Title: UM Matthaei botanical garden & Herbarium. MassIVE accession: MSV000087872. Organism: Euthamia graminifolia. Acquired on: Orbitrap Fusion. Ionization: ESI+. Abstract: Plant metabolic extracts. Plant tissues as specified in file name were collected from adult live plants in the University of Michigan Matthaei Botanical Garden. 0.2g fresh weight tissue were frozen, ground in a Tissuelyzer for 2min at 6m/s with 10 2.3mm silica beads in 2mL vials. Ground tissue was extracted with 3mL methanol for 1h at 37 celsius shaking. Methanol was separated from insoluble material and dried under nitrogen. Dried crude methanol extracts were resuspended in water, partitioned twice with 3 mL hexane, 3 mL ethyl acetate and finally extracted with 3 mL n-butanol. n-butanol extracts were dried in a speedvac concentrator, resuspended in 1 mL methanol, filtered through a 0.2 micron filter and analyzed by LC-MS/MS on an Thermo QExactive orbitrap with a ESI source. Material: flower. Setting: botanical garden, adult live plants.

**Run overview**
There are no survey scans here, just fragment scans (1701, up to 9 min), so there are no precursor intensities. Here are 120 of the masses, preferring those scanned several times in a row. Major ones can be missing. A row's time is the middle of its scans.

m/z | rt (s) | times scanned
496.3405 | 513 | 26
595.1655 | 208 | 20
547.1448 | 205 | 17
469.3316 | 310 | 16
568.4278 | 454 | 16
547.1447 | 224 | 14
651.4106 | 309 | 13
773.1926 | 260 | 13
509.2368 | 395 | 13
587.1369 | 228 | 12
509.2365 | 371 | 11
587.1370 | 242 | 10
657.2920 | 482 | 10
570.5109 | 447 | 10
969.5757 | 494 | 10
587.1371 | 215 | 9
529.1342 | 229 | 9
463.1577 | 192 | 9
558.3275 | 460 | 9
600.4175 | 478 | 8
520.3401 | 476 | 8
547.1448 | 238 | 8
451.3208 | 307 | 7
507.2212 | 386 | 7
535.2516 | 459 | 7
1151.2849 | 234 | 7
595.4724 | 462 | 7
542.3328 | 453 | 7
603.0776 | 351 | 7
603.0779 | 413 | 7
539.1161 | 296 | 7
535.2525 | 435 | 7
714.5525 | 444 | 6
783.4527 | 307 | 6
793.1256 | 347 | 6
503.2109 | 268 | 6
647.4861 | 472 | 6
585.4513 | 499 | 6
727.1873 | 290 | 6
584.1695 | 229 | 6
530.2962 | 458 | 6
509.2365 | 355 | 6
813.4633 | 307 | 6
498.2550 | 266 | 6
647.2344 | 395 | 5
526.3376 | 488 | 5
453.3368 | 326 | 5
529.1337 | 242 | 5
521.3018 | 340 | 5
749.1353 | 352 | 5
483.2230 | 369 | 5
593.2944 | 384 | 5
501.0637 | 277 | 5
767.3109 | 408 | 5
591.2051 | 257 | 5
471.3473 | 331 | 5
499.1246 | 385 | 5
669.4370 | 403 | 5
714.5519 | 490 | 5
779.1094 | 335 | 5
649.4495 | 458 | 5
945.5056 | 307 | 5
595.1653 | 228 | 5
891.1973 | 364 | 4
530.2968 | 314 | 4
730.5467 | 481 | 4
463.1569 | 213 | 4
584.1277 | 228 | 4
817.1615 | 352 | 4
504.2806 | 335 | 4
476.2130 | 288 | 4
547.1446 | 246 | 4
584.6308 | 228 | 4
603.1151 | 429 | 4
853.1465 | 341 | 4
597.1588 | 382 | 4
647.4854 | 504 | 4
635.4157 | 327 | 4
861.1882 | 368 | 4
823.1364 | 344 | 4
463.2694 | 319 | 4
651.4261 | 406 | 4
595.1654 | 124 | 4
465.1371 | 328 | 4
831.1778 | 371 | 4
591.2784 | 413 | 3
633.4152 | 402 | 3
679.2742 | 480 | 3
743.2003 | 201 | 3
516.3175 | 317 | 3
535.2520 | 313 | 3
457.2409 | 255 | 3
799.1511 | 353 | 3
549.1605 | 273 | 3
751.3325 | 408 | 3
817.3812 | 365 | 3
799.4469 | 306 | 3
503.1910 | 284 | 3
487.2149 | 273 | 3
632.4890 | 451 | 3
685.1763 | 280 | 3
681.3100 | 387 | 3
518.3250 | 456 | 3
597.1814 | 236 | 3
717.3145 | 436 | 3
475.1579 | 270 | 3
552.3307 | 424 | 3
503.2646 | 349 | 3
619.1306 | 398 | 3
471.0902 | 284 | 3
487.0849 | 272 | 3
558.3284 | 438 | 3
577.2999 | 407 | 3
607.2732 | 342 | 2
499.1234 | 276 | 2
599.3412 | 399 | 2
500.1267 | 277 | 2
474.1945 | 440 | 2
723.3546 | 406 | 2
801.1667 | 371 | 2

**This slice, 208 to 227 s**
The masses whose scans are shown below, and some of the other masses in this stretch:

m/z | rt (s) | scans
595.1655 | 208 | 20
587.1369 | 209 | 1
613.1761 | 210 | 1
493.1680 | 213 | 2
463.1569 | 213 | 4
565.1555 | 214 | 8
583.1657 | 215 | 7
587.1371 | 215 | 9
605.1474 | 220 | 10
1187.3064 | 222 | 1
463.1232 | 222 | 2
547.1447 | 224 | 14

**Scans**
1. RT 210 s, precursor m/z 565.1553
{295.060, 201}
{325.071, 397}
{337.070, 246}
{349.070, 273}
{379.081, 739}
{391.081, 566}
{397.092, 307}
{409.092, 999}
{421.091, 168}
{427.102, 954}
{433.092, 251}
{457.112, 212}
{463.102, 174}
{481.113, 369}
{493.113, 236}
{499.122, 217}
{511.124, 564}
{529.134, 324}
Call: Neutral formula C26H28O14 ([M+H]+); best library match Isoschaftoside, SMILES c1(C2OC(CO)C(O)C(O)C2O)c(O)c(C2OCC(O)C(O)C2O)c(O)c2c(=O)cc(-c3ccc(O)cc3)oc12. Compound class: Flavonoids.
Peak formulas, by exact mass:
  295.060 C17H11O5+
  325.071 C18H13O6+
  337.070 C19H13O6+
  397.092 C21H17O8+ (loss of C5H12O6)
  421.091 C23H17O8+
  427.102 C22H19O9+ (loss of C4H10O5)
  433.092 C24H17O8+
  457.112 C23H21O10+ (loss of C3H8O4)
  463.102 C25H19O9+
  481.113 C25H21O10+
  493.113 C26H21O10+
  499.122 C25H23O11+
  511.124 C26H23O11+ (loss of 3 H2O)
  529.134 C26H25O12+ (loss of 2 H2O)

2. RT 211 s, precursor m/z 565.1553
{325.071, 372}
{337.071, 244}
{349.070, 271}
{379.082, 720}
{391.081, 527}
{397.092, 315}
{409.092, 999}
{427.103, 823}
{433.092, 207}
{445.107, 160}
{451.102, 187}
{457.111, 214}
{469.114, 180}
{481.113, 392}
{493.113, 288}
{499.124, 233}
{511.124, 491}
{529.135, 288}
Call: C26H28O14, seen as [M+H]+. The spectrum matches Isoschaftoside, c1(-c2ccc(O)cc2)cc(=O)c2c(O)c(C3OCC(O)C(O)C3O)c(O)c(C3OC(CO)C(O)C(O)C3O)c2o1 (MSI level 2). Ambiguous: Schaftoside (O=c1cc(-c2ccc(O)cc2)oc2c(C3OCC(O)C(O)C3O)c(O)c(C3OC(CO)C(O)C(O)C3O)c(O)c12) fits too. Class: Phenylpropanoids and polyketides > Flavonoids.
Peak formulas, by exact mass:
  325.071 C18H13O6+
  337.071 C19H13O6+
  397.092 C21H17O8+ (loss of C5H12O6)
  427.103 C22H19O9+ (loss of C4H10O5)
  433.092 C24H17O8+
  451.102 C24H19O9+
  469.114 C24H21O10+
  481.113 C25H21O10+
  493.113 C26H21O10+
  499.124 C25H23O11+
  511.124 C26H23O11+ (loss of 3 H2O)
  529.135 C26H25O12+ (loss of 2 H2O)

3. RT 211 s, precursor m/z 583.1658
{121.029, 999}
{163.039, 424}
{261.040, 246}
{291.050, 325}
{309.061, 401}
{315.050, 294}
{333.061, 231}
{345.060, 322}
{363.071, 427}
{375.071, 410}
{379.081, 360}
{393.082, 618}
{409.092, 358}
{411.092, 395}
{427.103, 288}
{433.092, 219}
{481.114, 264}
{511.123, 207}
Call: C26H31O15+; most likely C26H30O15 as [M+H]+. No structure assigned. (p = 0.99).
Candidates for C26H30O15 [M+H]+, with the chance of each:
  O=C(CC(=O)c1c(O)c(C2OCC(O)C(O)C2O)c(O)c(C2OC(CO)C(O)C(O)C2O)c1O)c1ccc(O)cc1: 0.13
  none of these: 0.87
Peak formulas, by exact mass:
  121.029 C7H5O2+
  163.039 C9H7O3+
  261.040 C13H9O6+
  291.050 C14H11O7+
  309.061 C14H13O8+
  315.050 C16H11O7+
  333.061 C16H13O8+
  345.060 C17H13O8+
  363.071 C17H15O9+
  375.071 C18H15O9+
  393.082 C18H17O10+ (loss of C8H14O5)
  411.092 C18H19O11+ (loss of C8H12O4)
  433.092 C24H17O8+
  481.114 C25H21O10+
  511.123 C26H23O11+

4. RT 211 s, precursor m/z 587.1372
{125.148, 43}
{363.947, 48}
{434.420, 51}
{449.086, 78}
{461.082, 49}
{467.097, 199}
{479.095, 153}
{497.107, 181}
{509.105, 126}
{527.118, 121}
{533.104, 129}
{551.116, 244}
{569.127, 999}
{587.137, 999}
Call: [M+Na]+ of C26H28O14; best candidate, uncertain: Schaftoside, O=c1cc(-c2ccc(O)cc2)oc2c(C3OCC(O)C(O)C3O)c(O)c(C3OC(CO)C(O)C(O)C3O)c(O)c12. (p = 0.62). Likely class: Flavonoids.
Candidates for C26H28O14 [M+Na]+, with the chance of each:
  Schaftoside, O=c1cc(-c2ccc(O)cc2)oc2c(C3OCC(O)C(O)C3O)c(O)c(C3OC(CO)C(O)C(O)C3O)c(O)c12: 0.62
  Isoschaftoside, O=c1cc(-c2ccc(O)cc2)oc2c(C3OC(CO)C(O)C(O)C3O)c(O)c(C3OCC(O)C(O)C3O)c(O)c12: 0.11
  COc1ccc(-c2cc(=O)c3c(O)c(C4OCC(O)C(O)C4O)c(O)c(C4OCC(O)C(O)C4O)c3o2)cc1O: 0.03
  none of these: 0.24
Peak formulas, by exact mass:
  479.095 C23H20NaO10+ (loss of C3H8O4)
  509.105 C24H22NaO11+ (loss of C2H6O3)
  569.127 C26H26NaO13+ (loss of H2O)
  587.137 C26H28NaO14+ precursor

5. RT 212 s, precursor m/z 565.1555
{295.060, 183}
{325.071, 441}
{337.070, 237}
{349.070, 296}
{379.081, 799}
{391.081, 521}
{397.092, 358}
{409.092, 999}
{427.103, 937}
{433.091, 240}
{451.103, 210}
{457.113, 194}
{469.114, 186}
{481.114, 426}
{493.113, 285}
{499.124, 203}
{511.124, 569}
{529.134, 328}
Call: Level 2: Isoschaftoside | C26H28O14 | [M+H]+ | O=c1cc(-c2ccc(O)cc2)oc2c(C3OC(CO)C(O)C(O)C3O)c(O)c(C3OCC(O)C(O)C3O)c(O)c12 Isomers are not excluded.
Peak formulas, by exact mass:
  295.060 C17H11O5+
  325.071 C18H13O6+
  337.070 C19H13O6+
  397.092 C21H17O8+ (loss of C5H12O6)
  427.103 C22H19O9+ (loss of C4H10O5)
  433.091 C24H17O8+
  451.103 C24H19O9+
  469.114 C24H21O10+
  481.114 C25H21O10+
  493.113 C26H21O10+
  499.124 C25H23O11+
  511.124 C26H23O11+ (loss of 3 H2O)
  529.134 C26H25O12+ (loss of 2 H2O)

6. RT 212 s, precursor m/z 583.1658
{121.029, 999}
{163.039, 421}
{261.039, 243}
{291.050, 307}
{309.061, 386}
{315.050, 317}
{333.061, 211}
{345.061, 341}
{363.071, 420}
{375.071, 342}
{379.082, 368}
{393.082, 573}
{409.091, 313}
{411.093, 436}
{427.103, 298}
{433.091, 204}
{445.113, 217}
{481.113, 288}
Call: C26H31O15+; most likely C26H30O15 as [M+H]+. No structure assigned. (p = 0.99).
Candidates for C26H30O15 [M+H]+, with the chance of each:
  O=C(CC(=O)c1c(O)c(C2OCC(O)C(O)C2O)c(O)c(C2OC(CO)C(O)C(O)C2O)c1O)c1ccc(O)cc1: 0.13
  none of these: 0.87
Peak formulas, by exact mass:
  121.029 C7H5O2+
  163.039 C9H7O3+
  261.039 C13H9O6+
  291.050 C14H11O7+
  309.061 C14H13O8+
  315.050 C16H11O7+
  333.061 C16H13O8+
  345.061 C17H13O8+
  363.071 C17H15O9+
  375.071 C18H15O9+
  393.082 C18H17O10+ (loss of C8H14O5)
  411.093 C18H19O11+ (loss of C8H12O4)
  433.091 C24H17O8+
  445.113 C22H21O10+ (loss of C4H10O5)
  481.113 C25H21O10+

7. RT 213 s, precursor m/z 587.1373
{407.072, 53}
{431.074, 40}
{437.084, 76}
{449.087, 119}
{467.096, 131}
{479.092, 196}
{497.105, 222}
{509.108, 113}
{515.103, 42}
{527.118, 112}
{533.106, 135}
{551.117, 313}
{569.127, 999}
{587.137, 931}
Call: C26H28O14, [M+Na]+: Schaftoside or an isomer (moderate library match). O=c1cc(-c2ccc(O)cc2)oc2c(C3OCC(O)C(O)C3O)c(O)c(C3OC(CO)C(O)C(O)C3O)c(O)c12 The spectrum does not separate it from Isoschaftoside (O=c1cc(-c2ccc(O)cc2)oc2c(C3OC(CO)C(O)C(O)C3O)c(O)c(C3OCC(O)C(O)C3O)c(O)c12).
Peak formulas, by exact mass:
  437.084 C21H18NaO9+ (loss of C5H10O5)
  449.087 C24H17O9+
  467.096 C22H20NaO10+ (loss of C4H8O4)
  497.105 C23H22NaO11+ (loss of C3H6O3)
  527.118 C24H24NaO12+ (loss of C2H4O2)
  569.127 C26H26NaO13+ (loss of H2O)
  587.137 C26H28NaO14+ precursor

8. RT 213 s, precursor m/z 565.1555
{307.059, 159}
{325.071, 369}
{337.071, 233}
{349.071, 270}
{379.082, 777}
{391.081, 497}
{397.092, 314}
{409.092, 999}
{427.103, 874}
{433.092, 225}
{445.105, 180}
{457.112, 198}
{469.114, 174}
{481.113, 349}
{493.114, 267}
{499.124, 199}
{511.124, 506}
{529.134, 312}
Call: Putatively Isoschaftoside (C26H28O14, [M+H]+): O=c1cc(-c2ccc(O)cc2)oc2c(C3OC(CO)C(O)C(O)C3O)c(O)c(C3OCC(O)C(O)C3O)c(O)c12 No standard was run, so an isomer is possible.
Peak formulas, by exact mass:
  307.059 C18H11O5+
  325.071 C18H13O6+
  337.071 C19H13O6+
  397.092 C21H17O8+ (loss of C5H12O6)
  427.103 C22H19O9+ (loss of C4H10O5)
  433.092 C24H17O8+
  457.112 C23H21O10+ (loss of C3H8O4)
  469.114 C24H21O10+
  481.113 C25H21O10+
  493.114 C26H21O10+
  499.124 C25H23O11+
  511.124 C26H23O11+ (loss of 3 H2O)
  529.134 C26H25O12+ (loss of 2 H2O)

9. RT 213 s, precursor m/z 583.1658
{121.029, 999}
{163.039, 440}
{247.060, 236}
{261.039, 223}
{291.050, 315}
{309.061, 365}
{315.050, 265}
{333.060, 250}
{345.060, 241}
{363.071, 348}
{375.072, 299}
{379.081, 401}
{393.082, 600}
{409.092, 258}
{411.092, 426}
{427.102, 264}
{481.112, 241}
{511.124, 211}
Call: C26H31O15+; most likely C26H30O15 as [M+H]+. No structure assigned. (p = 0.99).
Candidates for C26H30O15 [M+H]+, with the chance of each:
  O=C(CC(=O)c1c(O)c(C2OCC(O)C(O)C2O)c(O)c(C2OC(CO)C(O)C(O)C2O)c1O)c1ccc(O)cc1: 0.13
  none of these: 0.87
Peak formulas, by exact mass:
  121.029 C7H5O2+
  163.039 C9H7O3+
  247.060 C13H11O5+
  261.039 C13H9O6+
  291.050 C14H11O7+
  309.061 C14H13O8+
  315.050 C16H11O7+
  333.060 C16H13O8+
  345.060 C17H13O8+
  363.071 C17H15O9+
  375.072 C18H15O9+
  393.082 C18H17O10+ (loss of C8H14O5)
  411.092 C18H19O11+ (loss of C8H12O4)
  481.112 C25H21O10+
  511.124 C26H23O11+

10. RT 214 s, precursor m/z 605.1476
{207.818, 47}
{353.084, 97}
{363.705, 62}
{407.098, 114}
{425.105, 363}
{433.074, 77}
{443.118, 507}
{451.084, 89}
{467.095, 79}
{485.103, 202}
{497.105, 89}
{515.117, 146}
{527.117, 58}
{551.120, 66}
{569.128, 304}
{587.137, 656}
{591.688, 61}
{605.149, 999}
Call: [M+Na]+ of C26H30O15; a weak lead is O=C(CC(=O)c1c(O)c(C2OCC(O)C(O)C2O)c(O)c(C2OC(CO)C(O)C(O)C2O)c1O)c1ccc(O)cc1 or something close to it. (p = 0.51).
Candidates for C26H30O15 [M+Na]+, with the chance of each:
  O=C(CC(=O)c1c(O)c(C2OCC(O)C(O)C2O)c(O)c(C2OC(CO)C(O)C(O)C2O)c1O)c1ccc(O)cc1: 0.37
  none of these: 0.63
Peak formulas, by exact mass:
  353.084 C14H18NaO9+
  407.098 C19H19O10+ (loss of C7H11NaO5)
  425.105 C17H22NaO11+ (loss of C9H8O4)
  433.074 C18H18NaO11+ (loss of C8H12O4)
  451.084 C18H20NaO12+ (loss of C8H10O3)
  467.095 C22H20NaO10+ (loss of C4H10O5)
  497.105 C23H22NaO11+ (loss of C3H8O4)
  515.117 C23H24NaO12+ (loss of C3H6O3)
  587.137 C26H28NaO14+ (loss of H2O)
  605.149 C26H30NaO15+ precursor

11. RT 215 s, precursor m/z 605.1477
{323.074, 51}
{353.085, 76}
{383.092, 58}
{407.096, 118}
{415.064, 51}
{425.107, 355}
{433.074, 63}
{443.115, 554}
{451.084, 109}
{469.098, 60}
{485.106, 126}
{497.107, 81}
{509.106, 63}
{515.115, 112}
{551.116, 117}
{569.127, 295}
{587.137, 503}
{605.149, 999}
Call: [M+Na]+ of C26H30O15; a weak lead is O=C(CC(=O)c1c(O)c(C2OCC(O)C(O)C2O)c(O)c(C2OC(CO)C(O)C(O)C2O)c1O)c1ccc(O)cc1 or something close to it. (p = 0.51).
Candidates for C26H30O15 [M+Na]+, with the chance of each:
  O=C(CC(=O)c1c(O)c(C2OCC(O)C(O)C2O)c(O)c(C2OC(CO)C(O)C(O)C2O)c1O)c1ccc(O)cc1: 0.37
  none of these: 0.63
Peak formulas, by exact mass:
  323.074 C13H16NaO8+
  353.085 C14H18NaO9+
  383.092 C24H15O5+
  407.096 C17H20NaO10+ (loss of C9H10O5)
  415.064 C18H16NaO10+ (loss of C8H14O5)
  425.107 C17H22NaO11+ (loss of C9H8O4)
  433.074 C18H18NaO11+ (loss of C8H12O4)
  443.115 C17H24NaO12+ (loss of C9H6O3)
  451.084 C18H20NaO12+ (loss of C8H10O3)
  485.106 C22H22NaO11+ (loss of C4H8O4)
  587.137 C26H28NaO14+ (loss of H2O)
  605.149 C26H30NaO15+ precursor

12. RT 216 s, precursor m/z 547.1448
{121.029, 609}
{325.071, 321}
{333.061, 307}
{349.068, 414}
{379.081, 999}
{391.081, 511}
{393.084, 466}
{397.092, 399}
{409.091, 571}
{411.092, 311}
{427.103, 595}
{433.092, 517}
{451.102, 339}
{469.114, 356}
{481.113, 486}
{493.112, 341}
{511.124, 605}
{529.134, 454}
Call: [M+H-H2O]+ of C26H28O14; a weak lead is Schaftoside, O=c1cc(-c2ccc(O)cc2)oc2c(C3OCC(O)C(O)C3O)c(O)c(C3OC(CO)C(O)C(O)C3O)c(O)c12 or something close to it. (p = 0.62).
Candidates for C26H28O14 [M+H-H2O]+, with the chance of each:
  Schaftoside, O=c1cc(-c2ccc(O)cc2)oc2c(C3OCC(O)C(O)C3O)c(O)c(C3OC(CO)C(O)C(O)C3O)c(O)c12: 0.13
  Isoschaftoside, O=c1cc(-c2ccc(O)cc2)oc2c(C3OC(CO)C(O)C(O)C3O)c(O)c(C3OCC(O)C(O)C3O)c(O)c12: 0.07
  none of these: 0.80
Peak formulas, by exact mass:
  121.029 C7H5O2+
  325.071 C18H13O6+
  333.061 C16H13O8+
  379.081 C21H15O7+ (loss of C5H12O6)
  393.084 C18H17O10+ (loss of C8H10O3)
  397.092 C21H17O8+ (loss of C5H10O5)
  409.091 C22H17O8+ (loss of C4H10O5)
  411.092 C18H19O11+ (loss of C8H8O2)
  427.103 C22H19O9+ (loss of C4H8O4)
  433.092 C24H17O8+
  451.102 C24H19O9+
  469.114 C24H21O10+ (loss of C2H6O3)
  481.113 C25H21O10+
  493.112 C26H21O10+ (loss of 3 H2O)
  511.124 C26H23O11+ (loss of 2 H2O)
  529.134 C26H25O12+ (loss of H2O)

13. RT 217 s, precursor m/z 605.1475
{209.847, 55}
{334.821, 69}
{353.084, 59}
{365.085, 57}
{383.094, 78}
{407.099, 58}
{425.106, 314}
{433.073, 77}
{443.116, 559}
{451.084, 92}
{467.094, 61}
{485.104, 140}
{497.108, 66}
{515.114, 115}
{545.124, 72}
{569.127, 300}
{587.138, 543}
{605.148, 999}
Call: [M+Na]+ of C26H30O15; a weak lead is O=C(CC(=O)c1c(O)c(C2OCC(O)C(O)C2O)c(O)c(C2OC(CO)C(O)C(O)C2O)c1O)c1ccc(O)cc1 or something close to it. (p = 0.50).
Candidates for C26H30O15 [M+Na]+, with the chance of each:
  O=C(CC(=O)c1c(O)c(C2OCC(O)C(O)C2O)c(O)c(C2OC(CO)C(O)C(O)C2O)c1O)c1ccc(O)cc1: 0.37
  none of these: 0.63
Peak formulas, by exact mass:
  353.084 C14H18NaO9+
  365.085 C15H18NaO9+
  383.094 C15H20NaO10+
  407.099 C19H19O10+ (loss of C7H11NaO5)
  425.106 C17H22NaO11+ (loss of C9H8O4)
  443.116 C17H24NaO12+ (loss of C9H6O3)
  451.084 C18H20NaO12+ (loss of C8H10O3)
  467.094 C22H20NaO10+ (loss of C4H10O5)
  497.108 C25H21O11+
  587.138 C26H28NaO14+ (loss of H2O)
  605.148 C26H30NaO15+ precursor

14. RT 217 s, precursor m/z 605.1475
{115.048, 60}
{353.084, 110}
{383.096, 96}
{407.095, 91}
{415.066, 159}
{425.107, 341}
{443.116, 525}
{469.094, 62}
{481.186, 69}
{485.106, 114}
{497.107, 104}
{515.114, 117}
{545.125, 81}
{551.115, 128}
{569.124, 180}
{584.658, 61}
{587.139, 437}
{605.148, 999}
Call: [M+Na]+ of C26H30O15; a weak lead is O=C(CC(=O)c1c(O)c(C2OCC(O)C(O)C2O)c(O)c(C2OC(CO)C(O)C(O)C2O)c1O)c1ccc(O)cc1 or something close to it. (p = 0.50).
Candidates for C26H30O15 [M+Na]+, with the chance of each:
  O=C(CC(=O)c1c(O)c(C2OCC(O)C(O)C2O)c(O)c(C2OC(CO)C(O)C(O)C2O)c1O)c1ccc(O)cc1: 0.37
  none of these: 0.63
Peak formulas, by exact mass:
  353.084 C14H18NaO9+
  383.096 C15H20NaO10+
  407.095 C17H20NaO10+ (loss of C9H10O5)
  415.066 C20H15O10+
  443.116 C17H24NaO12+ (loss of C9H6O3)
  485.106 C22H22NaO11+ (loss of C4H8O4)
  587.139 C26H28NaO14+ (loss of H2O)
  605.148 C26H30NaO15+ precursor

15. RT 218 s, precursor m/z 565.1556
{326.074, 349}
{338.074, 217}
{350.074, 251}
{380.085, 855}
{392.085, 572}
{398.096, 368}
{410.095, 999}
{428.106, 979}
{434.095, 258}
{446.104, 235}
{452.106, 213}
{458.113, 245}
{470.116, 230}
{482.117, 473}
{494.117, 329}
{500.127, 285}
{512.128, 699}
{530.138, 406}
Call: Ion formula C26H29O14+; adduct and structure open. A better scan would help confirm this.

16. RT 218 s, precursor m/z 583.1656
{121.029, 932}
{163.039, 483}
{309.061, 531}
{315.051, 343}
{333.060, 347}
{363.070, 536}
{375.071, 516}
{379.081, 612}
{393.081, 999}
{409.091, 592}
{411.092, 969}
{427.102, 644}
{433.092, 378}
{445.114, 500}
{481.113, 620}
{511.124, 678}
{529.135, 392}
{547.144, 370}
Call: C26H31O15+; most likely C26H30O15 as [M+H]+. No structure assigned. (p = 0.98).
Candidates for C26H30O15 [M+H]+, with the chance of each:
  O=C(CC(=O)c1c(O)c(C2OCC(O)C(O)C2O)c(O)c(C2OC(CO)C(O)C(O)C2O)c1O)c1ccc(O)cc1: 0.12
  none of these: 0.88
Peak formulas, by exact mass:
  121.029 C7H5O2+
  163.039 C9H7O3+
  309.061 C14H13O8+
  315.051 C16H11O7+
  333.060 C16H13O8+
  363.070 C17H15O9+
  375.071 C18H15O9+
  393.081 C18H17O10+ (loss of C8H14O5)
  411.092 C18H19O11+ (loss of C8H12O4)
  433.092 C24H17O8+
  445.114 C22H21O10+ (loss of C4H10O5)
  481.113 C25H21O10+
  511.124 C26H23O11+
  529.135 C26H25O12+ (loss of 3 H2O)
  547.144 C26H27O13+ (loss of 2 H2O)

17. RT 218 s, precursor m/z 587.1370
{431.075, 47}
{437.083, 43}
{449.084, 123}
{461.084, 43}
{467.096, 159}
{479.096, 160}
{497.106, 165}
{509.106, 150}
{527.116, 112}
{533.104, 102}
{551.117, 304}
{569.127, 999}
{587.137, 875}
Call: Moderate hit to Schaftoside, O=c1cc(-c2ccc(O)cc2)oc2c(C3OCC(O)C(O)C3O)c(O)c(C3OC(CO)C(O)C(O)C3O)c(O)c12; C26H28O14 as [M+Na]+. The formula is firmer than the structure. Ambiguous: Isoschaftoside (O=c1cc(-c2ccc(O)cc2)oc2c(C3OC(CO)C(O)C(O)C3O)c(O)c(C3OCC(O)C(O)C3O)c(O)c12) fits too. Belongs to Phenylpropanoids and polyketides > Flavonoids.
Peak formulas, by exact mass:
  437.083 C21H18NaO9+ (loss of C5H10O5)
  449.084 C22H18NaO9+ (loss of C4H10O5)
  467.096 C22H20NaO10+ (loss of C4H8O4)
  479.096 C23H20NaO10+ (loss of C3H8O4)
  497.106 C23H22NaO11+ (loss of C3H6O3)
  509.106 C24H22NaO11+ (loss of C2H6O3)
  527.116 C24H24NaO12+ (loss of C2H4O2)
  569.127 C26H26NaO13+ (loss of H2O)
  587.137 C26H28NaO14+ precursor

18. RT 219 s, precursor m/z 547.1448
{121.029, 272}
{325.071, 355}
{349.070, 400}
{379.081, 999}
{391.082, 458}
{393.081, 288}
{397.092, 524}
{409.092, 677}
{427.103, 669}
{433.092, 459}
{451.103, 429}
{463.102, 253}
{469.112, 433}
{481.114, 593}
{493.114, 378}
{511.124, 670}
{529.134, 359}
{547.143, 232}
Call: Ion formula C26H27O13+; adduct and structure open. (p = 1.00). Likely class: Flavonoids.
Peak formulas, by exact mass:
  121.029 C7H5O2+
  325.071 C18H13O6+
  379.081 C21H15O7+ (loss of C5H12O6)
  393.081 C18H17O10+ (loss of C8H10O3)
  397.092 C21H17O8+ (loss of C5H10O5)
  409.092 C22H17O8+ (loss of C4H10O5)
  427.103 C22H19O9+ (loss of C4H8O4)
  433.092 C24H17O8+
  451.103 C24H19O9+
  463.102 C25H19O9+
  469.112 C24H21O10+ (loss of C2H6O3)
  481.114 C25H21O10+
  493.114 C26H21O10+ (loss of 3 H2O)
  511.124 C26H23O11+ (loss of 2 H2O)
  529.134 C26H25O12+ (loss of H2O)
  547.143 C26H27O13+ precursor

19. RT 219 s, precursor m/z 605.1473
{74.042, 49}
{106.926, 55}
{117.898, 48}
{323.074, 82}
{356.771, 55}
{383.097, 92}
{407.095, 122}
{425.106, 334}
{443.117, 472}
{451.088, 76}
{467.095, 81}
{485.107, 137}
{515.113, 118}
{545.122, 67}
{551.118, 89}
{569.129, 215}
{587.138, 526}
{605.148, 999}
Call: Ion formula C26H30NaO15+; adduct and structure open. (p = 0.97).
Peak formulas, by exact mass:
  323.074 C13H16NaO8+
  407.095 C17H20NaO10+ (loss of C9H10O5)
  425.106 C17H22NaO11+ (loss of C9H8O4)
  443.117 C17H24NaO12+ (loss of C9H6O3)
  451.088 C20H19O12+ (loss of C6H11NaO3)
  467.095 C22H20NaO10+ (loss of C4H10O5)
  587.138 C26H28NaO14+ (loss of H2O)
  605.148 C26H30NaO15+ precursor

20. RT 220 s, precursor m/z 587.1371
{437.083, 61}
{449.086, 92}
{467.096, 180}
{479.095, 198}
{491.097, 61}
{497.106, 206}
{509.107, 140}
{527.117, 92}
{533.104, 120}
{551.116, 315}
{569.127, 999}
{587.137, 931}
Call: Formula C26H28O14, ion [M+Na]+. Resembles Schaftoside (O=c1cc(-c2ccc(O)cc2)oc2c(C3OCC(O)C(O)C3O)c(O)c(C3OC(CO)C(O)C(O)C3O)c(O)c12) but not peak for peak; possibly an isomer. Alternative with the same formula: Isoschaftoside (O=c1cc(-c2ccc(O)cc2)oc2c(C3OC(CO)C(O)C(O)C3O)c(O)c(C3OCC(O)C(O)C3O)c(O)c12). Class: Flavonoids.
Peak formulas, by exact mass:
  467.096 C22H20NaO10+ (loss of C4H8O4)
  479.095 C23H20NaO10+ (loss of C3H8O4)
  497.106 C23H22NaO11+ (loss of C3H6O3)
  527.117 C24H24NaO12+ (loss of C2H4O2)
  569.127 C26H26NaO13+ (loss of H2O)
  587.137 C26H28NaO14+ precursor

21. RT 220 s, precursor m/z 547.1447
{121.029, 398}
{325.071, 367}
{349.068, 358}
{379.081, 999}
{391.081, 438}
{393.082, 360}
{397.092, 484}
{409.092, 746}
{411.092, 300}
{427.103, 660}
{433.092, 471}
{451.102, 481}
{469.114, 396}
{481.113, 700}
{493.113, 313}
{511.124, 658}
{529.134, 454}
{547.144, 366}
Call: Ion formula C26H27O13+; adduct and structure open. (p = 1.00). Likely class: Flavonoids.
Peak formulas, by exact mass:
  121.029 C7H5O2+
  325.071 C18H13O6+
  379.081 C21H15O7+ (loss of C5H12O6)
  393.082 C18H17O10+ (loss of C8H10O3)
  397.092 C21H17O8+ (loss of C5H10O5)
  409.092 C22H17O8+ (loss of C4H10O5)
  411.092 C18H19O11+ (loss of C8H8O2)
  427.103 C22H19O9+ (loss of C4H8O4)
  433.092 C24H17O8+
  451.102 C24H19O9+
  469.114 C24H21O10+ (loss of C2H6O3)
  481.113 C25H21O10+
  493.113 C26H21O10+ (loss of 3 H2O)
  511.124 C26H23O11+ (loss of 2 H2O)
  529.134 C26H25O12+ (loss of H2O)
  547.144 C26H27O13+ precursor

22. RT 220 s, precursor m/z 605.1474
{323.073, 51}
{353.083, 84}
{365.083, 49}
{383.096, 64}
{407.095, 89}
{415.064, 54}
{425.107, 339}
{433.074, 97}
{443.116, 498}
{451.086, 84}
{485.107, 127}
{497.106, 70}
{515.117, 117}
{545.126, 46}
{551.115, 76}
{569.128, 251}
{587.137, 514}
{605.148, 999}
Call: [M+Na]+ of C26H30O15; a weak lead is O=C(CC(=O)c1c(O)c(C2OCC(O)C(O)C2O)c(O)c(C2OC(CO)C(O)C(O)C2O)c1O)c1ccc(O)cc1 or something close to it. (p = 0.51).
Candidates for C26H30O15 [M+Na]+, with the chance of each:
  O=C(CC(=O)c1c(O)c(C2OCC(O)C(O)C2O)c(O)c(C2OC(CO)C(O)C(O)C2O)c1O)c1ccc(O)cc1: 0.37
  none of these: 0.63
Peak formulas, by exact mass:
  383.096 C15H20NaO10+
  407.095 C17H20NaO10+ (loss of C9H10O5)
  415.064 C18H16NaO10+ (loss of C8H14O5)
  433.074 C18H18NaO11+ (loss of C8H12O4)
  443.116 C17H24NaO12+ (loss of C9H6O3)
  497.106 C23H22NaO11+ (loss of C3H8O4)
  545.126 C24H26NaO13+ (loss of C2H4O2)
  587.137 C26H28NaO14+ (loss of H2O)
  605.148 C26H30NaO15+ precursor

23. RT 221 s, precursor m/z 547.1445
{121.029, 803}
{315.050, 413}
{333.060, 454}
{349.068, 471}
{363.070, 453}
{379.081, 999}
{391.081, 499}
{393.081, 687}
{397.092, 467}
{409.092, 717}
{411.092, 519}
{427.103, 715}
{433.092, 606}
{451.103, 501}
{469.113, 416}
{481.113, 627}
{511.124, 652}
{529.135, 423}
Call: Ion formula C26H27O13+; adduct and structure open. (p = 1.00).
Peak formulas, by exact mass:
  121.029 C7H5O2+
  315.050 C16H11O7+
  333.060 C16H13O8+
  363.070 C17H15O9+ (loss of C9H12O4)
  379.081 C21H15O7+ (loss of C5H12O6)
  393.081 C18H17O10+ (loss of C8H10O3)
  397.092 C21H17O8+ (loss of C5H10O5)
  409.092 C22H17O8+ (loss of C4H10O5)
  411.092 C18H19O11+ (loss of C8H8O2)
  427.103 C22H19O9+ (loss of C4H8O4)
  433.092 C24H17O8+
  451.103 C24H19O9+
  469.113 C24H21O10+ (loss of C2H6O3)
  481.113 C25H21O10+
  511.124 C26H23O11+ (loss of 2 H2O)
  529.135 C26H25O12+ (loss of H2O)

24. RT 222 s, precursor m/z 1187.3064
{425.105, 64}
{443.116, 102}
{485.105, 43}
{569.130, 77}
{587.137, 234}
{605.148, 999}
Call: Tentative composition C52H60NaO30+. Much of the strong signal is not assigned to this ion.

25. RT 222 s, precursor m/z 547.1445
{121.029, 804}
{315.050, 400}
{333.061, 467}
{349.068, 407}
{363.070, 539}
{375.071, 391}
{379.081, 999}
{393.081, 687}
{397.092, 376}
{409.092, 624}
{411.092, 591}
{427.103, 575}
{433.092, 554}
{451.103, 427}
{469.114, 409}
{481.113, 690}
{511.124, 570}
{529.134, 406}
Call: Ion formula C26H27O13+; adduct and structure open. (p = 1.00).
Peak formulas, by exact mass:
  121.029 C7H5O2+
  315.050 C16H11O7+
  333.061 C16H13O8+
  363.070 C17H15O9+ (loss of C9H12O4)
  375.071 C18H15O9+ (loss of C8H12O4)
  379.081 C21H15O7+ (loss of C5H12O6)
  393.081 C18H17O10+ (loss of C8H10O3)
  397.092 C21H17O8+ (loss of C5H10O5)
  409.092 C22H17O8+ (loss of C4H10O5)
  411.092 C18H19O11+ (loss of C8H8O2)
  427.103 C22H19O9+ (loss of C4H8O4)
  433.092 C24H17O8+
  451.103 C24H19O9+
  469.114 C24H21O10+ (loss of C2H6O3)
  481.113 C25H21O10+
  511.124 C26H23O11+ (loss of 2 H2O)
  529.134 C26H25O12+ (loss of H2O)

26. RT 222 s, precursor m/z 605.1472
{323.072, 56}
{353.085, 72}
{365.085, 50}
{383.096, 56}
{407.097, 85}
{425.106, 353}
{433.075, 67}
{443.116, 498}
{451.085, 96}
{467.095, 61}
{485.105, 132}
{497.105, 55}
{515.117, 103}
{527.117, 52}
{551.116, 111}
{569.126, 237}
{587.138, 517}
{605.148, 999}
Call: [M+Na]+ of C26H30O15; a weak lead is O=C(CC(=O)c1c(O)c(C2OCC(O)C(O)C2O)c(O)c(C2OC(CO)C(O)C(O)C2O)c1O)c1ccc(O)cc1 or something close to it. (p = 0.51).
Candidates for C26H30O15 [M+Na]+, with the chance of each:
  O=C(CC(=O)c1c(O)c(C2OCC(O)C(O)C2O)c(O)c(C2OC(CO)C(O)C(O)C2O)c1O)c1ccc(O)cc1: 0.37
  none of these: 0.63
Peak formulas, by exact mass:
  353.085 C14H18NaO9+
  365.085 C15H18NaO9+
  383.096 C15H20NaO10+
  425.106 C17H22NaO11+ (loss of C9H8O4)
  443.116 C17H24NaO12+ (loss of C9H6O3)
  451.085 C18H20NaO12+ (loss of C8H10O3)
  467.095 C22H20NaO10+ (loss of C4H10O5)
  485.105 C22H22NaO11+ (loss of C4H8O4)
  497.105 C23H22NaO11+ (loss of C3H8O4)
  515.117 C23H24NaO12+ (loss of C3H6O3)
  587.138 C26H28NaO14+ (loss of H2O)
  605.148 C26H30NaO15+ precursor

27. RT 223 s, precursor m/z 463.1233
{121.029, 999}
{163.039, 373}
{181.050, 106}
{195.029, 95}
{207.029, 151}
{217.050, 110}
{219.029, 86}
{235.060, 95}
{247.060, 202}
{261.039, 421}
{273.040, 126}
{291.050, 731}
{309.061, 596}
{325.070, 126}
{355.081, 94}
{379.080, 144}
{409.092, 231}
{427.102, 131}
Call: Ion formula C22H23O11+; adduct and structure open. (p = 0.94).
Peak formulas, by exact mass:
  121.029 C7H5O2+
  163.039 C9H7O3+
  181.050 C9H9O4+
  195.029 C9H7O5+
  207.029 C10H7O5+
  217.050 C12H9O4+
  219.029 C11H7O5+
  235.060 C12H11O5+
  247.060 C13H11O5+
  261.039 C13H9O6+
  273.040 C14H9O6+ (loss of C8H14O5)
  291.050 C14H11O7+ (loss of C8H12O4)
  309.061 C14H13O8+ (loss of C8H10O3)
  325.070 C18H13O6+ (loss of C4H10O5)
  355.081 C19H15O7+ (loss of C3H8O4)
  409.092 C22H17O8+ (loss of 3 H2O)
  427.102 C22H19O9+ (loss of 2 H2O)

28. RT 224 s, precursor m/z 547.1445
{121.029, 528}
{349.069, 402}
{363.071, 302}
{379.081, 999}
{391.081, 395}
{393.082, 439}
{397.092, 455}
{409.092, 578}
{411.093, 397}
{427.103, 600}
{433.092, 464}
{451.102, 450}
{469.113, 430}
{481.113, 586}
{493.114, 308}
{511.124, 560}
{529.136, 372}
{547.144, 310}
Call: Ion formula C26H27O13+; adduct and structure open. (p = 1.00). Likely class: Flavonoids.
Peak formulas, by exact mass:
  121.029 C7H5O2+
  363.071 C17H15O9+ (loss of C9H12O4)
  379.081 C21H15O7+ (loss of C5H12O6)
  393.082 C18H17O10+ (loss of C8H10O3)
  397.092 C21H17O8+ (loss of C5H10O5)
  409.092 C22H17O8+ (loss of C4H10O5)
  411.093 C18H19O11+ (loss of C8H8O2)
  427.103 C22H19O9+ (loss of C4H8O4)
  433.092 C24H17O8+
  451.102 C24H19O9+
  469.113 C24H21O10+ (loss of C2H6O3)
  481.113 C25H21O10+
  493.114 C26H21O10+ (loss of 3 H2O)
  511.124 C26H23O11+ (loss of 2 H2O)
  529.136 C26H25O12+ (loss of H2O)
  547.144 C26H27O13+ precursor

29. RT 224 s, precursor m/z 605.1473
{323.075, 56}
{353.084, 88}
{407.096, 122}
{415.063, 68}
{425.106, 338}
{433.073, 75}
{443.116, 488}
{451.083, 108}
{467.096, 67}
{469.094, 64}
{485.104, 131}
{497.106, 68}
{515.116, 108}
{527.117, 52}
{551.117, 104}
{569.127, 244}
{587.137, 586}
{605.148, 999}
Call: [M+Na]+ of C26H30O15; a weak lead is O=C(CC(=O)c1c(O)c(C2OCC(O)C(O)C2O)c(O)c(C2OC(CO)C(O)C(O)C2O)c1O)c1ccc(O)cc1 or something close to it. (p = 0.51).
Candidates for C26H30O15 [M+Na]+, with the chance of each:
  O=C(CC(=O)c1c(O)c(C2OCC(O)C(O)C2O)c(O)c(C2OC(CO)C(O)C(O)C2O)c1O)c1ccc(O)cc1: 0.37
  none of these: 0.63
Peak formulas, by exact mass:
  323.075 C13H16NaO8+
  353.084 C14H18NaO9+
  407.096 C17H20NaO10+ (loss of C9H10O5)
  415.063 C18H16NaO10+ (loss of C8H14O5)
  425.106 C17H22NaO11+ (loss of C9H8O4)
  443.116 C17H24NaO12+ (loss of C9H6O3)
  469.094 C18H22NaO13+ (loss of C8H8O2)
  485.104 C22H22NaO11+ (loss of C4H8O4)
  497.106 C23H22NaO11+ (loss of C3H8O4)
  515.116 C23H24NaO12+ (loss of C3H6O3)
  587.137 C26H28NaO14+ (loss of H2O)
  605.148 C26H30NaO15+ precursor

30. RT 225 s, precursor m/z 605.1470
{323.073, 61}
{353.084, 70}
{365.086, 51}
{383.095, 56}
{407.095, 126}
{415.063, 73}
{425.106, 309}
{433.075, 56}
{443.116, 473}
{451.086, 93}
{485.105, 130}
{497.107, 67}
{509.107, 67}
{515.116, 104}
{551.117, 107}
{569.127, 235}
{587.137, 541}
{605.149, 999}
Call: [M+Na]+ of C26H30O15; a weak lead is O=C(CC(=O)c1c(O)c(C2OCC(O)C(O)C2O)c(O)c(C2OC(CO)C(O)C(O)C2O)c1O)c1ccc(O)cc1 or something close to it. (p = 0.51).
Candidates for C26H30O15 [M+Na]+, with the chance of each:
  O=C(CC(=O)c1c(O)c(C2OCC(O)C(O)C2O)c(O)c(C2OC(CO)C(O)C(O)C2O)c1O)c1ccc(O)cc1: 0.37
  none of these: 0.63
Peak formulas, by exact mass:
  323.073 C13H16NaO8+
  353.084 C14H18NaO9+
  383.095 C15H20NaO10+
  407.095 C17H20NaO10+ (loss of C9H10O5)
  415.063 C18H16NaO10+ (loss of C8H14O5)
  425.106 C17H22NaO11+ (loss of C9H8O4)
  433.075 C18H18NaO11+ (loss of C8H12O4)
  443.116 C17H24NaO12+ (loss of C9H6O3)
  485.105 C22H22NaO11+ (loss of C4H8O4)
  515.116 C23H24NaO12+ (loss of C3H6O3)
  587.137 C26H28NaO14+ (loss of H2O)
  605.149 C26H30NaO15+ precursor

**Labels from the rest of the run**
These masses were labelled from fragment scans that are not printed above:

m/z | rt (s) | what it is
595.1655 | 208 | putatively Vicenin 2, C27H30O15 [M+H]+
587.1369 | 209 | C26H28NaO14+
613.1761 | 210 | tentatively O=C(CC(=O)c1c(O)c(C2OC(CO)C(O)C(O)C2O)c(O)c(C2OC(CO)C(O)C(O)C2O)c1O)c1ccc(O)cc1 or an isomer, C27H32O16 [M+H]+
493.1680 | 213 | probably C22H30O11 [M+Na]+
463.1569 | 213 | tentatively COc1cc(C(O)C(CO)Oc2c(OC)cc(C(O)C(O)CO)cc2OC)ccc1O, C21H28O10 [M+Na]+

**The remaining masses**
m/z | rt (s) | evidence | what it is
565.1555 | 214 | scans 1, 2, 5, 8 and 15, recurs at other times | putatively Isoschaftoside, C26H28O14 [M+H]+ (perhaps background, or a peak's tail)
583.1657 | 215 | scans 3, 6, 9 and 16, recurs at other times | probably C26H30O15 [M+H]+ (perhaps background, or a peak's tail)
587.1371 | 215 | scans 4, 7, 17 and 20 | tentatively Schaftoside, C26H28O14 [M+Na]+
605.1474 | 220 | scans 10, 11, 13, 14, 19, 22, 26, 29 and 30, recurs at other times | tentatively O=C(CC(=O)c1c(O)c(C2OCC(O)C(O)C2O)c(O)c(C2OC(CO)C(O)C(O)C2O)c1O)c1ccc(O)cc1 or an isomer, C26H30O15 [M+Na]+ (perhaps background, or a peak's tail)
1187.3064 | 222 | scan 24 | tentatively C52H60NaO30+ (the spectrum may be mixed)
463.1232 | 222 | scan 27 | C22H23O11+
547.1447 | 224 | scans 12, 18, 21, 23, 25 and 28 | tentatively Schaftoside or an isomer, C26H28O14 [M+H-H2O]+